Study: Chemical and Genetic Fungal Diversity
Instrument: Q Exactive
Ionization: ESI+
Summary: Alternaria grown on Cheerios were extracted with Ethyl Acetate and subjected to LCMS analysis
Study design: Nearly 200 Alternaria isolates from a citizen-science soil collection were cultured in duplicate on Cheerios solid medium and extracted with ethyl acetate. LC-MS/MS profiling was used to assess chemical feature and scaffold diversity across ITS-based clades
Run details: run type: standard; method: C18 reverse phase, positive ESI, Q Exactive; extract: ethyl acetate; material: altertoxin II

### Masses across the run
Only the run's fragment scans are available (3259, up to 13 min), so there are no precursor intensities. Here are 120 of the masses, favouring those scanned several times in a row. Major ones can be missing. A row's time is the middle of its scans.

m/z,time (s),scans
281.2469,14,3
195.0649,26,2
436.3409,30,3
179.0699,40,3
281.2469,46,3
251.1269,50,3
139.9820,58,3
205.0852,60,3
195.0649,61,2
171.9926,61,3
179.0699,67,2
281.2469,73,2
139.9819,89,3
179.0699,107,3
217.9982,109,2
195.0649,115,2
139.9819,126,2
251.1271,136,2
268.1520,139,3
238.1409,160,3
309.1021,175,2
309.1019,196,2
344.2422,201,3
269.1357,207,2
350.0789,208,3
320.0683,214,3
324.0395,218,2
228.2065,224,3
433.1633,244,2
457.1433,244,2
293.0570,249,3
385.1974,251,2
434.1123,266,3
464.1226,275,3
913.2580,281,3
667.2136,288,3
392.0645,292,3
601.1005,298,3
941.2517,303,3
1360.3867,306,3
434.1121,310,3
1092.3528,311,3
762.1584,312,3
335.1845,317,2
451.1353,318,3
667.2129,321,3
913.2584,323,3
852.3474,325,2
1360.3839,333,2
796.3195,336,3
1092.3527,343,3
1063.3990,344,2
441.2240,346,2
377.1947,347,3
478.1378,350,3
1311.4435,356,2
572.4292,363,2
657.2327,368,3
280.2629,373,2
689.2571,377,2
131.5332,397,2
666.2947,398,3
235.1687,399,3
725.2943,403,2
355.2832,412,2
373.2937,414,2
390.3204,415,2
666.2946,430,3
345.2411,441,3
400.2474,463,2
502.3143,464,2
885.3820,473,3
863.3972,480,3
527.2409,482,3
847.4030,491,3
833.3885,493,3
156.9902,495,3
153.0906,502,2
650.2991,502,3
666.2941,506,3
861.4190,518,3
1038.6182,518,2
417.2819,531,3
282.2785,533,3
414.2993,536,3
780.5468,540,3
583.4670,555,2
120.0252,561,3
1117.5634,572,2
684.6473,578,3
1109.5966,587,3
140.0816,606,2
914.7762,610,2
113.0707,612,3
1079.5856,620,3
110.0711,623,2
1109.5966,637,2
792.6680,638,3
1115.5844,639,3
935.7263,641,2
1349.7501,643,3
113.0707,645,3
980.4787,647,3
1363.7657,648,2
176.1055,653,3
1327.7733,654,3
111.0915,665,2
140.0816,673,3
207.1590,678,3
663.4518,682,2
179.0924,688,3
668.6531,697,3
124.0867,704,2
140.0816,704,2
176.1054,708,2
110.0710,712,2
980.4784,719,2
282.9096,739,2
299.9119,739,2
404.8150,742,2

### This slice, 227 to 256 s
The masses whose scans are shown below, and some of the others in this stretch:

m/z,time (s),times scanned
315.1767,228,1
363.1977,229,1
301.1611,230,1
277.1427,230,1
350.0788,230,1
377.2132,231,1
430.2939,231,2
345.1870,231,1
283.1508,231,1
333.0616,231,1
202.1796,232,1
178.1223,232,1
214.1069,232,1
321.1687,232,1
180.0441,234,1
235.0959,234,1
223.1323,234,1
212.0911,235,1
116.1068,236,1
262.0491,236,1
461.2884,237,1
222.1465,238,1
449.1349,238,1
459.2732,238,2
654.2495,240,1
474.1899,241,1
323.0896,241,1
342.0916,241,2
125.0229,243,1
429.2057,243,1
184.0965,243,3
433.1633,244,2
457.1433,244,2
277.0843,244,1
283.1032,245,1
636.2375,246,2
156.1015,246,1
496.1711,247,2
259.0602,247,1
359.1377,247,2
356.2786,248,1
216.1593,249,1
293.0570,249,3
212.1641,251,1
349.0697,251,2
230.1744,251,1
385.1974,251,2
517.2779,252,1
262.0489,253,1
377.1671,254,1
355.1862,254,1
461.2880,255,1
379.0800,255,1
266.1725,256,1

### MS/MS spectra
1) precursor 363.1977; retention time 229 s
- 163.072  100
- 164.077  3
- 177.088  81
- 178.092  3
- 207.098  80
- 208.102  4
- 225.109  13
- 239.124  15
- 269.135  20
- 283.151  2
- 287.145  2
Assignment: Ion C13H27N6O6+, likely [M+H]+ of C13H26N6O6; structure open. Estimated probability 0.94.
Peak assignments: 269.135 = C10H17N6O3+; 177.088 = C7H9N6+; 163.072 = C6H7N6+
Possible structures for C13H26N6O6 [M+H]+ (probability): COCN(CO)c1nc(N(CO)COC)nc(N(COC)COC)n1 (46%); COCN(COC)c1nc(N(CO)CO)nc(N(COC)COC)n1 (23%); not listed (31%)

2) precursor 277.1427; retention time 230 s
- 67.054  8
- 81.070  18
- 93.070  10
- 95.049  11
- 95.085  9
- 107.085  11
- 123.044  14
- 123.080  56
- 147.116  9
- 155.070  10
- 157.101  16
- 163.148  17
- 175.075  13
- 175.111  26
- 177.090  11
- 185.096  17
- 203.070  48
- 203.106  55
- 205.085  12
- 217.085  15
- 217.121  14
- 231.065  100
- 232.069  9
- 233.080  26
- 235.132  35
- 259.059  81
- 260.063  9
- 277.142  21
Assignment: The ion is C16H21O4+. Estimated probability 0.99.
Peak assignments: 277.142 = C16H21O4+ (precursor); 235.132 = C14H19O3+ loss of C2H2O; 233.080 = C13H13O4+ loss of C3H8; 217.121 = C14H17O2+ loss of C2H4O2; 217.085 = C13H13O3+ loss of C3H8O; 205.085 = C12H13O3+ loss of C4H8O; 203.106 = C13H15O2+ loss of C3H6O2; 203.070 = C12H11O3+ loss of C4H10O; 185.096 = C13H13O+ loss of C3H8O3; 177.090 = C11H13O2+; 175.111 = C12H15O+; 175.075 = C11H11O2+; 163.148 = C12H19+; 157.101 = C12H13+; 155.070 = C8H11O3+; 147.116 = C11H15+; 123.080 = C8H11O+; 123.044 = C7H7O2+; 107.085 = C8H11+; 95.085 = C7H11+; 95.049 = C6H7O+; 93.070 = C7H9+; 81.070 = C6H9+; 67.054 = C5H7+

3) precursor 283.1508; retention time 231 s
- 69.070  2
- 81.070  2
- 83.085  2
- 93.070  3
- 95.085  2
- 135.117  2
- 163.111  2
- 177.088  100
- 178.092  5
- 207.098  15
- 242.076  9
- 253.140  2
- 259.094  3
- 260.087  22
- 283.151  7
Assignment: Best ion formula, uncertain: C11H19N6O3+. Possibly formed in the source. Estimated probability 0.60.
Peak assignments: 283.151 = C11H19N6O3+ (precursor); 207.098 = C8H11N6O+ loss of C3H8O2; 177.088 = C7H9N6+

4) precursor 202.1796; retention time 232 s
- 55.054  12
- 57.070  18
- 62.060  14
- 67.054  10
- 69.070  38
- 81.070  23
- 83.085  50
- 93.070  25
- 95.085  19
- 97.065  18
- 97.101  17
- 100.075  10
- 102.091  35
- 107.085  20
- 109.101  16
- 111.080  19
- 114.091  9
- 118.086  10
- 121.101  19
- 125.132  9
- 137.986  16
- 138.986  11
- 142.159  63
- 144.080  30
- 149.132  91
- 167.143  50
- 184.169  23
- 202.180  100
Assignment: The ion is C11H24NO2+. Estimated probability 1.00.
Peak assignments: 202.180 = C11H24NO2+ (precursor); 184.169 = C11H22NO+ loss of H2O; 167.143 = C11H19O+ loss of H2O + NH3; 149.132 = C11H17+ loss of 2 H2O + NH3; 142.159 = C9H20N+ loss of C2H4O2; 125.132 = C9H17+ loss of C2H7NO2; 121.101 = C9H13+; 118.086 = C5H12NO2+ loss of C6H12; 114.091 = C6H12NO+ loss of C5H12O; 111.080 = C7H11O+; 109.101 = C8H13+; 107.085 = C8H11+; 102.091 = C5H12NO+; 100.075 = C5H10NO+; 97.101 = C7H13+; 97.065 = C6H9O+; 95.085 = C7H11+; 93.070 = C7H9+; 83.085 = C6H11+; 81.070 = C6H9+; 69.070 = C5H9+; 67.054 = C5H7+; 62.060 = C2H8NO+; 57.070 = C4H9+; 55.054 = C4H7+

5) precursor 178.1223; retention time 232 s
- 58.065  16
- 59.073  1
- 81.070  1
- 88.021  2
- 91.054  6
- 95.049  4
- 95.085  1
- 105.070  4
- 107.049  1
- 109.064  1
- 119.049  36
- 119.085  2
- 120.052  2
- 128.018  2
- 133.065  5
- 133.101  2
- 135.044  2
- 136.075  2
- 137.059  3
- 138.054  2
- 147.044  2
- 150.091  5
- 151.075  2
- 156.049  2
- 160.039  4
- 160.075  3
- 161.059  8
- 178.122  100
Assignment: The ion is C11H16NO+. Estimated probability 0.96.
Peak assignments: 178.122 = C11H16NO+ (precursor); 150.091 = C9H12NO+ loss of C2H4; 136.075 = C8H10NO+ loss of C3H6; 133.101 = C10H13+ loss of CH3NO; 133.065 = C9H9O+ loss of C2H7N; 119.085 = C9H11+ loss of C2H5NO; 119.049 = C8H7O+ loss of C3H9N; 107.049 = C7H7O+ loss of C4H9N; 105.070 = C8H9+ loss of C3H7NO; 95.049 = C6H7O+ loss of C5H9N; 91.054 = C7H7+ loss of C4H9NO; 58.065 = C3H8N+
Possible structures for C11H16NO [M]+ (probability): (2-formylphenyl)methyl-trimethylazanium, C[N+](C)(C)Cc1ccccc1C=O (25%); trimethyl(phenacyl)azanium, C[N+](C)(C)CC(=O)c1ccccc1 (4%); (3-formylphenyl)methyl-trimethylazanium, C[N+](C)(C)Cc1cccc(C=O)c1 (3%); not listed (68%)

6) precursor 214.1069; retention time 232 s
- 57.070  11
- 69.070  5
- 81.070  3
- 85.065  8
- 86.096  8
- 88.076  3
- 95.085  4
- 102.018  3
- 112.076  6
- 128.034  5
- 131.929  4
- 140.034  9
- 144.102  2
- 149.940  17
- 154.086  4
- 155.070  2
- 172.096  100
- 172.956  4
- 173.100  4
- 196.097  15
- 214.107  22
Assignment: The ion is C10H16NO4+. Estimated probability 1.00.
Peak assignments: 214.107 = C10H16NO4+ (precursor); 196.097 = C10H14NO3+ loss of H2O; 172.096 = C8H14NO3+ loss of C2H2O; 140.034 = C6H6NO3+ loss of C4H10O; 128.034 = C5H6NO3+ loss of C5H10O; 112.076 = C6H10NO+; 86.096 = C5H12N+; 85.065 = C5H9O+; 69.070 = C5H9+; 57.070 = C4H9+

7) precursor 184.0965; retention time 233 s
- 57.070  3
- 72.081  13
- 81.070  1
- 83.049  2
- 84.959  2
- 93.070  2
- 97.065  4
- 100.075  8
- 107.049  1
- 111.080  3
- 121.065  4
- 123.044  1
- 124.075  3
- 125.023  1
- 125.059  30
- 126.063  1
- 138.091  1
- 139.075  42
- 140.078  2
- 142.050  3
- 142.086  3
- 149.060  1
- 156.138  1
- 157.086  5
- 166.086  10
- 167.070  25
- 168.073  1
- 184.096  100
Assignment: The ion is C9H14NO3+. Estimated probability 1.00.
Peak assignments: 184.096 = C9H14NO3+ (precursor); 167.070 = C9H11O3+ loss of NH3; 166.086 = C9H12NO2+ loss of H2O; 157.086 = C8H13O3+ loss of HCN; 142.086 = C7H12NO2+ loss of C2H2O; 142.050 = C6H8NO3+ loss of C3H6; 139.075 = C8H11O2+ loss of CH3NO; 125.059 = C7H9O2+ loss of C2H5NO; 124.075 = C7H10NO+ loss of C2H4O2; 121.065 = C8H9O+ loss of CH5NO2; 111.080 = C7H11O+ loss of C2H3NO2; 100.075 = C5H10NO+ loss of C4H4O2; 97.065 = C6H9O+ loss of C3H5NO2; 83.049 = C5H7O+; 72.081 = C4H10N+; 57.070 = C4H9+

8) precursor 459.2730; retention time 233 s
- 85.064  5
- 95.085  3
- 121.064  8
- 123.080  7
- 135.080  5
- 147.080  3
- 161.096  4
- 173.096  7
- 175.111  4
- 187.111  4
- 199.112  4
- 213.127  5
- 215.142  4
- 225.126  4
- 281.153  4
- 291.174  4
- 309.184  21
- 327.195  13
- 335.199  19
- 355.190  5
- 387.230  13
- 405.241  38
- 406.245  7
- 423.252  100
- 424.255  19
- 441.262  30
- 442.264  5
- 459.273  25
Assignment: The ion is C27H39O6+. Estimated probability 0.99.
Peak assignments: 459.273 = C27H39O6+ (precursor); 441.262 = C27H37O5+ loss of H2O; 423.252 = C27H35O4+ loss of 2 H2O; 405.241 = C27H33O3+ loss of 3 H2O; 387.230 = C27H31O2+; 355.190 = C22H27O4+; 327.195 = C21H27O3+; 309.184 = C21H25O2+; 225.126 = C16H17O+; 213.127 = C15H17O+; 199.112 = C14H15O+; 187.111 = C13H15O+; 173.096 = C12H13O+; 135.080 = C9H11O+; 123.080 = C8H11O+; 121.064 = C8H9O+; 85.064 = C5H9O+

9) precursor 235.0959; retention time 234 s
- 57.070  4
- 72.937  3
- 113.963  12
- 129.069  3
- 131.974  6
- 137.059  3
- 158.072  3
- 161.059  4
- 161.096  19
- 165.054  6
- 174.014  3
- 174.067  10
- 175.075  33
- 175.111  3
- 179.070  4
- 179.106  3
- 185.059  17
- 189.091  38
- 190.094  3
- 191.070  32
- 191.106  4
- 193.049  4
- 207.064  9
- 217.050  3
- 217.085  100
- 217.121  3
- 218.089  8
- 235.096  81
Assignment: Ion C13H15O4+, likely [M+H]+ of C13H14O4; structure open. Estimated probability 0.83.
Peak assignments: 235.096 = C13H15O4+ (precursor); 217.085 = C13H13O3+ loss of H2O; 207.064 = C11H11O4+ loss of C2H4; 193.049 = C10H9O4+ loss of C3H6; 191.106 = C12H15O2+ loss of CO2; 191.070 = C11H11O3+ loss of C2H4O; 189.091 = C12H13O2+ loss of CH2O2; 185.059 = C12H9O2+; 179.070 = C10H11O3+ loss of C3H4O; 175.075 = C11H11O2+ loss of C2H4O2; 174.067 = C11H10O2+•; 165.054 = C9H9O3+ loss of C4H6O; 161.096 = C11H13O+ loss of C2H2O3

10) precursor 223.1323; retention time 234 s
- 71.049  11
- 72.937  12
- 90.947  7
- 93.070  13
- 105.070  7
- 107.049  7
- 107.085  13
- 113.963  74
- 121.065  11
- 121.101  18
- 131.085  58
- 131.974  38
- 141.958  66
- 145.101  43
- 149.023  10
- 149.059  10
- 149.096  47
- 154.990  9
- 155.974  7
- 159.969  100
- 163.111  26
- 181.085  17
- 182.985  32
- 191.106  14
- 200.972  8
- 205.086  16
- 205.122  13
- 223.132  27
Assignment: Best ion formula, uncertain: C13H19O3+. Some main peaks are unassigned, so the spectrum may be mixed.

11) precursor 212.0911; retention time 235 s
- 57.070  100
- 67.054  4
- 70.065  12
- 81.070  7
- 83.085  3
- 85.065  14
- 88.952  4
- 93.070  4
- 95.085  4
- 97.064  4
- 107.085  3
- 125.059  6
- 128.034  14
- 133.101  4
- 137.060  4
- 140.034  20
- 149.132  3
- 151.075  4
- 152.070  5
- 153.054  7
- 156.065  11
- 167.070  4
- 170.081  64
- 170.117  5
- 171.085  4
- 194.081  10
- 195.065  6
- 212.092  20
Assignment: The ion is C10H14NO4+. Estimated probability 0.99.
Peak assignments: 212.092 = C10H14NO4+ (precursor); 195.065 = C10H11O4+ loss of NH3; 194.081 = C10H12NO3+ loss of H2O; 170.081 = C8H12NO3+ loss of C2H2O; 167.070 = C9H11O3+ loss of CH3NO; 156.065 = C7H10NO3+ loss of C3H4O; 153.054 = C8H9O3+ loss of C2H5NO; 152.070 = C8H10NO2+ loss of C2H4O2; 151.075 = C9H11O2+ loss of CH3NO2; 140.034 = C6H6NO3+ loss of C4H8O; 137.060 = C8H9O2+ loss of C2H5NO2; 128.034 = C5H6NO3+ loss of C5H8O; 125.059 = C7H9O2+ loss of C3H5NO2; 95.085 = C7H11+; 85.065 = C5H9O+; 81.070 = C6H9+; 70.065 = C4H8N+; 57.070 = C4H9+

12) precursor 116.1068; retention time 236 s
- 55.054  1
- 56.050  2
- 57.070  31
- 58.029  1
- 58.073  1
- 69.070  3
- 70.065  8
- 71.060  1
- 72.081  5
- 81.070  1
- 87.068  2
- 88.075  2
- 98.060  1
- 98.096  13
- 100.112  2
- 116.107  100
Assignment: The ion is C6H14NO+. Estimated probability 1.00.
Peak assignments: 116.107 = C6H14NO+ (precursor); 98.096 = C6H12N+ loss of H2O; 88.075 = C4H10NO+ loss of C2H4; 72.081 = C4H10N+ loss of C2H4O; 70.065 = C4H8N+ loss of C2H6O; 69.070 = C5H9+ loss of CH5NO; 57.070 = C4H9+ loss of C2H5NO; 56.050 = C3H6N+ loss of C3H8O; 55.054 = C4H7+ loss of C2H7NO

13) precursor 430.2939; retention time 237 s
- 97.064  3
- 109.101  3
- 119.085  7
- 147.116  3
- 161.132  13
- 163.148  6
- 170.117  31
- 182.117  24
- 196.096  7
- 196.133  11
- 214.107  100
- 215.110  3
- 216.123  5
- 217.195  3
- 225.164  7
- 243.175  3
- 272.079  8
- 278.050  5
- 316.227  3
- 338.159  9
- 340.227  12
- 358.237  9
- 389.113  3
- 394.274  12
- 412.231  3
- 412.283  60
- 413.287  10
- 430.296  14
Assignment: C26H39NO4, [M+H]+, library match (level 2). SMILES c1(C(C)CC)c(O)c(C(=O)C2C3C(C)CC(C)CC3C=CC2C2(C)OC2C)c(O)n1C.
Peak assignments: 430.296 = C26H40NO4+ (precursor); 412.283 = C26H38NO3+ loss of H2O; 394.274 = C26H36NO2+ loss of 2 H2O; 358.237 = C22H32NO3+ loss of C4H8O; 340.227 = C22H30NO2+ loss of C4H10O2; 316.227 = C20H30NO2+; 243.175 = C17H23O+; 225.164 = C17H21+; 217.195 = C16H25+; 214.107 = C10H16NO4+; 196.133 = C11H18NO2+; 196.096 = C10H14NO3+; 182.117 = C10H16NO2+; 170.117 = C9H16NO2+; 163.148 = C12H19+; 161.132 = C12H17+; 147.116 = C11H15+; 119.085 = C9H11+; 109.101 = C8H13+; 97.064 = C6H9O+

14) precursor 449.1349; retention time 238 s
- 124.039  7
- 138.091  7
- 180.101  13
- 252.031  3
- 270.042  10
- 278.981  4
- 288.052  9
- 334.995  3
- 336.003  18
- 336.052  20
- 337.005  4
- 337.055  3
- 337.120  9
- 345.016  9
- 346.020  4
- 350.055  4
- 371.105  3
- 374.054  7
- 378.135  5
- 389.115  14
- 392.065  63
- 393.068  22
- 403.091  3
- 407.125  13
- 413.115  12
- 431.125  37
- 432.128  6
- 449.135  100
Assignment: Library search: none. Formula: undetermined. Mass differences fit H2O to 431.125, 2 H2O to 413.115, C2H2O to 407.125, C2H4O2 to 389.115. Low-mass fragments fit 138.091 C8H12NO+, 124.039 C6H6NO2+.

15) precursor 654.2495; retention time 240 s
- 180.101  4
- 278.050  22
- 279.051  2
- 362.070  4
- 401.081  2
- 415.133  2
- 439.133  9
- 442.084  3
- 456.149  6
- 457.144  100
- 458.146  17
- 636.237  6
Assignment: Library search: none. Ranked ion formulas (unconfirmed): C30H44N3O9S2+, score 0.18.

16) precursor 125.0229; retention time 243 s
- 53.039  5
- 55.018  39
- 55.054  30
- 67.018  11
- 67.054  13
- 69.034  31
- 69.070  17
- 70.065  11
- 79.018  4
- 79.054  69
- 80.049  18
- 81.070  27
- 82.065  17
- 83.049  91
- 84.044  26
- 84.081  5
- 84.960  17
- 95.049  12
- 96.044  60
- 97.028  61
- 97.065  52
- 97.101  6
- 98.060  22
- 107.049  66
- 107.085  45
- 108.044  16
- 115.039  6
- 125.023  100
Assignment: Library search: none. Formula: undetermined. Mass differences fit CO to 97.028. Low-mass fragments fit 97.028 C5H5O2+, 69.034 C4H5O+, 67.018 C4H3O+, 55.018 C3H3O+, 53.039 C4H5+.

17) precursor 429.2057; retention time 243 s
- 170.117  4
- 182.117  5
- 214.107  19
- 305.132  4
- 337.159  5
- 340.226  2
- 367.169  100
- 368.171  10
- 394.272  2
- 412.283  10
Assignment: Ion C15H30N6NaO7+, likely [M+Na]+ of C15H30N6O7; structure open. Another ion of the same compound would help confirm this. Estimated probability 0.70.
Peak assignments: 367.169 = C13H24N6NaO5+ loss of C2H6O2; 337.159 = C12H22N6NaO4+ loss of C3H8O3; 214.107 = C10H16NO4+; 182.117 = C10H16NO2+; 170.117 = C9H16NO2+

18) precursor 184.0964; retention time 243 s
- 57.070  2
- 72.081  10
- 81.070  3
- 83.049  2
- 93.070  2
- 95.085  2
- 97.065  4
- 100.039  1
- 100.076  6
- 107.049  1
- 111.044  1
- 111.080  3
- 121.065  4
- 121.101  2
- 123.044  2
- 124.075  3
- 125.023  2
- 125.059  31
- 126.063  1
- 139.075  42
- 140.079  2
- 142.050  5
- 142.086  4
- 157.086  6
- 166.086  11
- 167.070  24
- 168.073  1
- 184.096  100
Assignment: Ion C9H14NO3+, likely [M+H]+ of C9H13NO3; structure open. Estimated probability 0.91.
Peak assignments: 184.096 = C9H14NO3+ (precursor); 167.070 = C9H11O3+ loss of NH3; 166.086 = C9H12NO2+ loss of H2O; 157.086 = C8H13O3+ loss of HCN; 142.086 = C7H12NO2+ loss of C2H2O; 142.050 = C6H8NO3+ loss of C3H6; 139.075 = C8H11O2+ loss of CH3NO; 125.059 = C7H9O2+ loss of C2H5NO; 125.023 = C6H5O3+ loss of C3H9N; 124.075 = C7H10NO+ loss of C2H4O2; 123.044 = C7H7O2+ loss of C2H7NO; 121.065 = C8H9O+ loss of CH5NO2; 111.080 = C7H11O+ loss of C2H3NO2; 100.076 = C5H10NO+ loss of C4H4O2; 97.065 = C6H9O+ loss of C3H5NO2; 95.085 = C7H11+ loss of C2H3NO3; 93.070 = C7H9+ loss of C2H5NO3; 83.049 = C5H7O+; 81.070 = C6H9+; 72.081 = C4H10N+; 57.070 = C4H9+
Possible structures for C9H13NO3 [M+H]+ (probability): 3-Aipta, CC(=O)C1=C(O)C(C(C)C)NC1=O (15%); not listed (85%)

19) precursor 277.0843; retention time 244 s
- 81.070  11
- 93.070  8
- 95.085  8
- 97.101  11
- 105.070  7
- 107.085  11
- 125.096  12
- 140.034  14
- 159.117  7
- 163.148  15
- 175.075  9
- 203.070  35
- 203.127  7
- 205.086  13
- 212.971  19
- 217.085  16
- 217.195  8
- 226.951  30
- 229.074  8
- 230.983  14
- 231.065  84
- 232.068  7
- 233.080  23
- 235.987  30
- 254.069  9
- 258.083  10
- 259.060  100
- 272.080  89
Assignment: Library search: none. Formula: undetermined. Low-mass fragments fit 140.034 C6H6NO3+, 125.096 C8H13O+, 107.085 C8H11+, 105.070 C8H9+, 97.101 C7H13+, 95.085 C7H11+, 93.070 C7H9+, 81.070 C6H9+.

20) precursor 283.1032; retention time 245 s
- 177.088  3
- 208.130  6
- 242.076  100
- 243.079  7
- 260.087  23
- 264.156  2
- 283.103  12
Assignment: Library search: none. Ranked ion formulas (unconfirmed): C11H15N4O5+, score 0.14.

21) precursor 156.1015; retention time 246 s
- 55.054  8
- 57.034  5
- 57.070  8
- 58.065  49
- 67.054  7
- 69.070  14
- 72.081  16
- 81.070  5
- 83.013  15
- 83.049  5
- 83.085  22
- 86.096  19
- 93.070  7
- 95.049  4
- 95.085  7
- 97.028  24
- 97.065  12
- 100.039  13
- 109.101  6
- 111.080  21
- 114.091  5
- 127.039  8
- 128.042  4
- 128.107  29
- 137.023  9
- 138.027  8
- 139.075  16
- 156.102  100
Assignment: The ion is C8H14NO2+. Estimated probability 1.00.
Peak assignments: 156.102 = C8H14NO2+ (precursor); 139.075 = C8H11O2+ loss of NH3; 128.107 = C7H14NO+ loss of CO; 114.091 = C6H12NO+ loss of C2H2O; 111.080 = C7H11O+ loss of CH3NO; 100.039 = C4H6NO2+ loss of C4H8; 97.065 = C6H9O+ loss of C2H5NO; 97.028 = C5H5O2+ loss of C3H9N; 95.085 = C7H11+ loss of CH3NO2; 95.049 = C6H7O+ loss of C2H7NO; 93.070 = C7H9+ loss of CH5NO2; 86.096 = C5H12N+ loss of C3H2O2; 83.085 = C6H11+ loss of C2H3NO2; 83.049 = C5H7O+ loss of C3H7NO; 83.013 = C4H3O2+ loss of C4H11N; 81.070 = C6H9+ loss of C2H5NO2; 72.081 = C4H10N+ loss of C4H4O2; 69.070 = C5H9+ loss of C3H5NO2; 67.054 = C5H7+ loss of C3H7NO2; 58.065 = C3H8N+ loss of C5H6O2; 57.070 = C4H9+ loss of C4H5NO2; 57.034 = C3H5O+ loss of C5H9NO; 55.054 = C4H7+
Possible structures for C8H13NO2 [M+H]+ (probability): Bemegride, CCC1(C)CC(=O)NC(=O)C1 (32%); not listed (68%)

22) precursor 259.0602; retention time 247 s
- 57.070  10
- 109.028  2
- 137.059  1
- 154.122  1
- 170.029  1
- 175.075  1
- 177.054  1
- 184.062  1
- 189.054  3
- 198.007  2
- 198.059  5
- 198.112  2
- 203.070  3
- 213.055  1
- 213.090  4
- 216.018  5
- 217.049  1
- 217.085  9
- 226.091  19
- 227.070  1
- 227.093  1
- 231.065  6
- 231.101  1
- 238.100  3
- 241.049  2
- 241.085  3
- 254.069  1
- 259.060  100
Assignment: The ion is C14H11O5+. A better scan would help confirm this.

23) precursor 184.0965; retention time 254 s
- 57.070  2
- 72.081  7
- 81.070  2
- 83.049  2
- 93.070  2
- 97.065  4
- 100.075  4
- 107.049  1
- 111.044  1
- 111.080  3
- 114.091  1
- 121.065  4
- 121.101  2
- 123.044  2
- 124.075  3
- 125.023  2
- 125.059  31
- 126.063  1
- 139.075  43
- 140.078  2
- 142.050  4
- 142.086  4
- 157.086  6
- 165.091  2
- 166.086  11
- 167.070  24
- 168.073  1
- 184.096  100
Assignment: Ion C9H14NO3+, likely [M+H]+ of C9H13NO3; structure open. Estimated probability 0.92.
Peak assignments: 184.096 = C9H14NO3+ (precursor); 167.070 = C9H11O3+ loss of NH3; 166.086 = C9H12NO2+ loss of H2O; 157.086 = C8H13O3+ loss of HCN; 142.086 = C7H12NO2+ loss of C2H2O; 142.050 = C6H8NO3+ loss of C3H6; 139.075 = C8H11O2+ loss of CH3NO; 125.059 = C7H9O2+ loss of C2H5NO; 125.023 = C6H5O3+ loss of C3H9N; 124.075 = C7H10NO+ loss of C2H4O2; 123.044 = C7H7O2+ loss of C2H7NO; 121.065 = C8H9O+ loss of CH5NO2; 111.080 = C7H11O+ loss of C2H3NO2; 100.075 = C5H10NO+ loss of C4H4O2; 97.065 = C6H9O+ loss of C3H5NO2; 93.070 = C7H9+ loss of C2H5NO3; 83.049 = C5H7O+; 81.070 = C6H9+; 72.081 = C4H10N+
Possible structures for C9H13NO3 [M+H]+ (probability): 3-Aipta, CC(=O)C1=C(O)C(C(C)C)NC1=O (15%); not listed (85%)

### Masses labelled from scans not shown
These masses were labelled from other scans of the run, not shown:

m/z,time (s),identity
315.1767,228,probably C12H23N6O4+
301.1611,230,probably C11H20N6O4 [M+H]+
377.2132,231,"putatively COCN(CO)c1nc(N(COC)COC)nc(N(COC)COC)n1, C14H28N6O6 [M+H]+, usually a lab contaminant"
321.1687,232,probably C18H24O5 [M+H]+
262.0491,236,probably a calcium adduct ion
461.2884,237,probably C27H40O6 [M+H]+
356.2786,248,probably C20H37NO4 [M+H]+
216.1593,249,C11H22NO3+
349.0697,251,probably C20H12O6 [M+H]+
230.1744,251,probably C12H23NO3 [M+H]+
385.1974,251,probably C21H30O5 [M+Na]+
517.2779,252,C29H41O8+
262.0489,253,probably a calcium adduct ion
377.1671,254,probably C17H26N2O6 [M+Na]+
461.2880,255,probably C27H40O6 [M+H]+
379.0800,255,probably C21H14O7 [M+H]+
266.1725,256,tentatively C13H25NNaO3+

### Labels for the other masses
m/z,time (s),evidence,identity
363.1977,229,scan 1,probably C13H26N6O6 [M+H]+
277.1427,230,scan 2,C16H21O4+
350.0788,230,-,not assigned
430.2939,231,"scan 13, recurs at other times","putatively CCC(C)c1c(O)c(C(=O)C2C3C(C)CC(C)CC3C=CC2C2(C)OC2C)c(O)n1C, C26H39NO4 [M+H]+ (perhaps background, or a peak's tail)"
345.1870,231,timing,probably [M+H-H2O]+ of the molecule that gives 363.1977 (C13H26N6O6)
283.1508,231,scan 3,tentatively C11H19N6O3+
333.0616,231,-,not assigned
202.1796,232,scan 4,C11H24NO2+
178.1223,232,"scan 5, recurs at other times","C11H16NO+ (perhaps background, or a peak's tail)"
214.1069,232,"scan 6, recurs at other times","C10H16NO4+ (perhaps background, or a peak's tail)"
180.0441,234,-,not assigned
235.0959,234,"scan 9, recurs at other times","probably C13H14O4 [M+H]+ (perhaps background, or a peak's tail)"
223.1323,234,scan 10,tentatively C13H19O3+ (the spectrum may be mixed)
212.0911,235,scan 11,C10H14NO4+
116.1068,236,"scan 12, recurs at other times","C6H14NO+ (perhaps background, or a peak's tail)"
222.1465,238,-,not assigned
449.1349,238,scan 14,not assigned
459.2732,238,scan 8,C27H39O6+
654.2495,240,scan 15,not assigned
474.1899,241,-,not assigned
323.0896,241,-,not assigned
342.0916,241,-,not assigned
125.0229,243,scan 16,not assigned
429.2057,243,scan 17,probably C15H30N6O7 [M+Na]+
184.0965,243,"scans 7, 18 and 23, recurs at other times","probably C9H13NO3 [M+H]+ (perhaps background, or a peak's tail)"
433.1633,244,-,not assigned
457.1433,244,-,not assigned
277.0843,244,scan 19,not assigned
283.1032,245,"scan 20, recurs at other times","not assigned (perhaps background, or a peak's tail)"
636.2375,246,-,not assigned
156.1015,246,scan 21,C8H14NO2+
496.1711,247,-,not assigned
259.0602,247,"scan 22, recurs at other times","probably C14H11O5+ (perhaps background, or a peak's tail)"
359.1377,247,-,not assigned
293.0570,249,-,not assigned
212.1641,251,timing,probably [M+H-H2O]+ of the molecule that gives 230.1744 (C12H23NO3)
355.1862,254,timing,probably [M+H]+ of the molecule that gives 377.1671 (C17H26N2O6)

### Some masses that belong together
- At 229 s, 2 masses probably come from one molecule, C13H26N6O6: 363.1977 [M+H]+ and 345.1870 [M+H-H2O]+.
- At 251 s, 2 masses probably come from one molecule, C12H23NO3: 230.1744 [M+H]+ and 212.1641 [M+H-H2O]+.
- At 254 s, 2 masses probably come from one molecule, C17H26N2O6: 377.1671 [M+Na]+ and 355.1862 [M+H]+.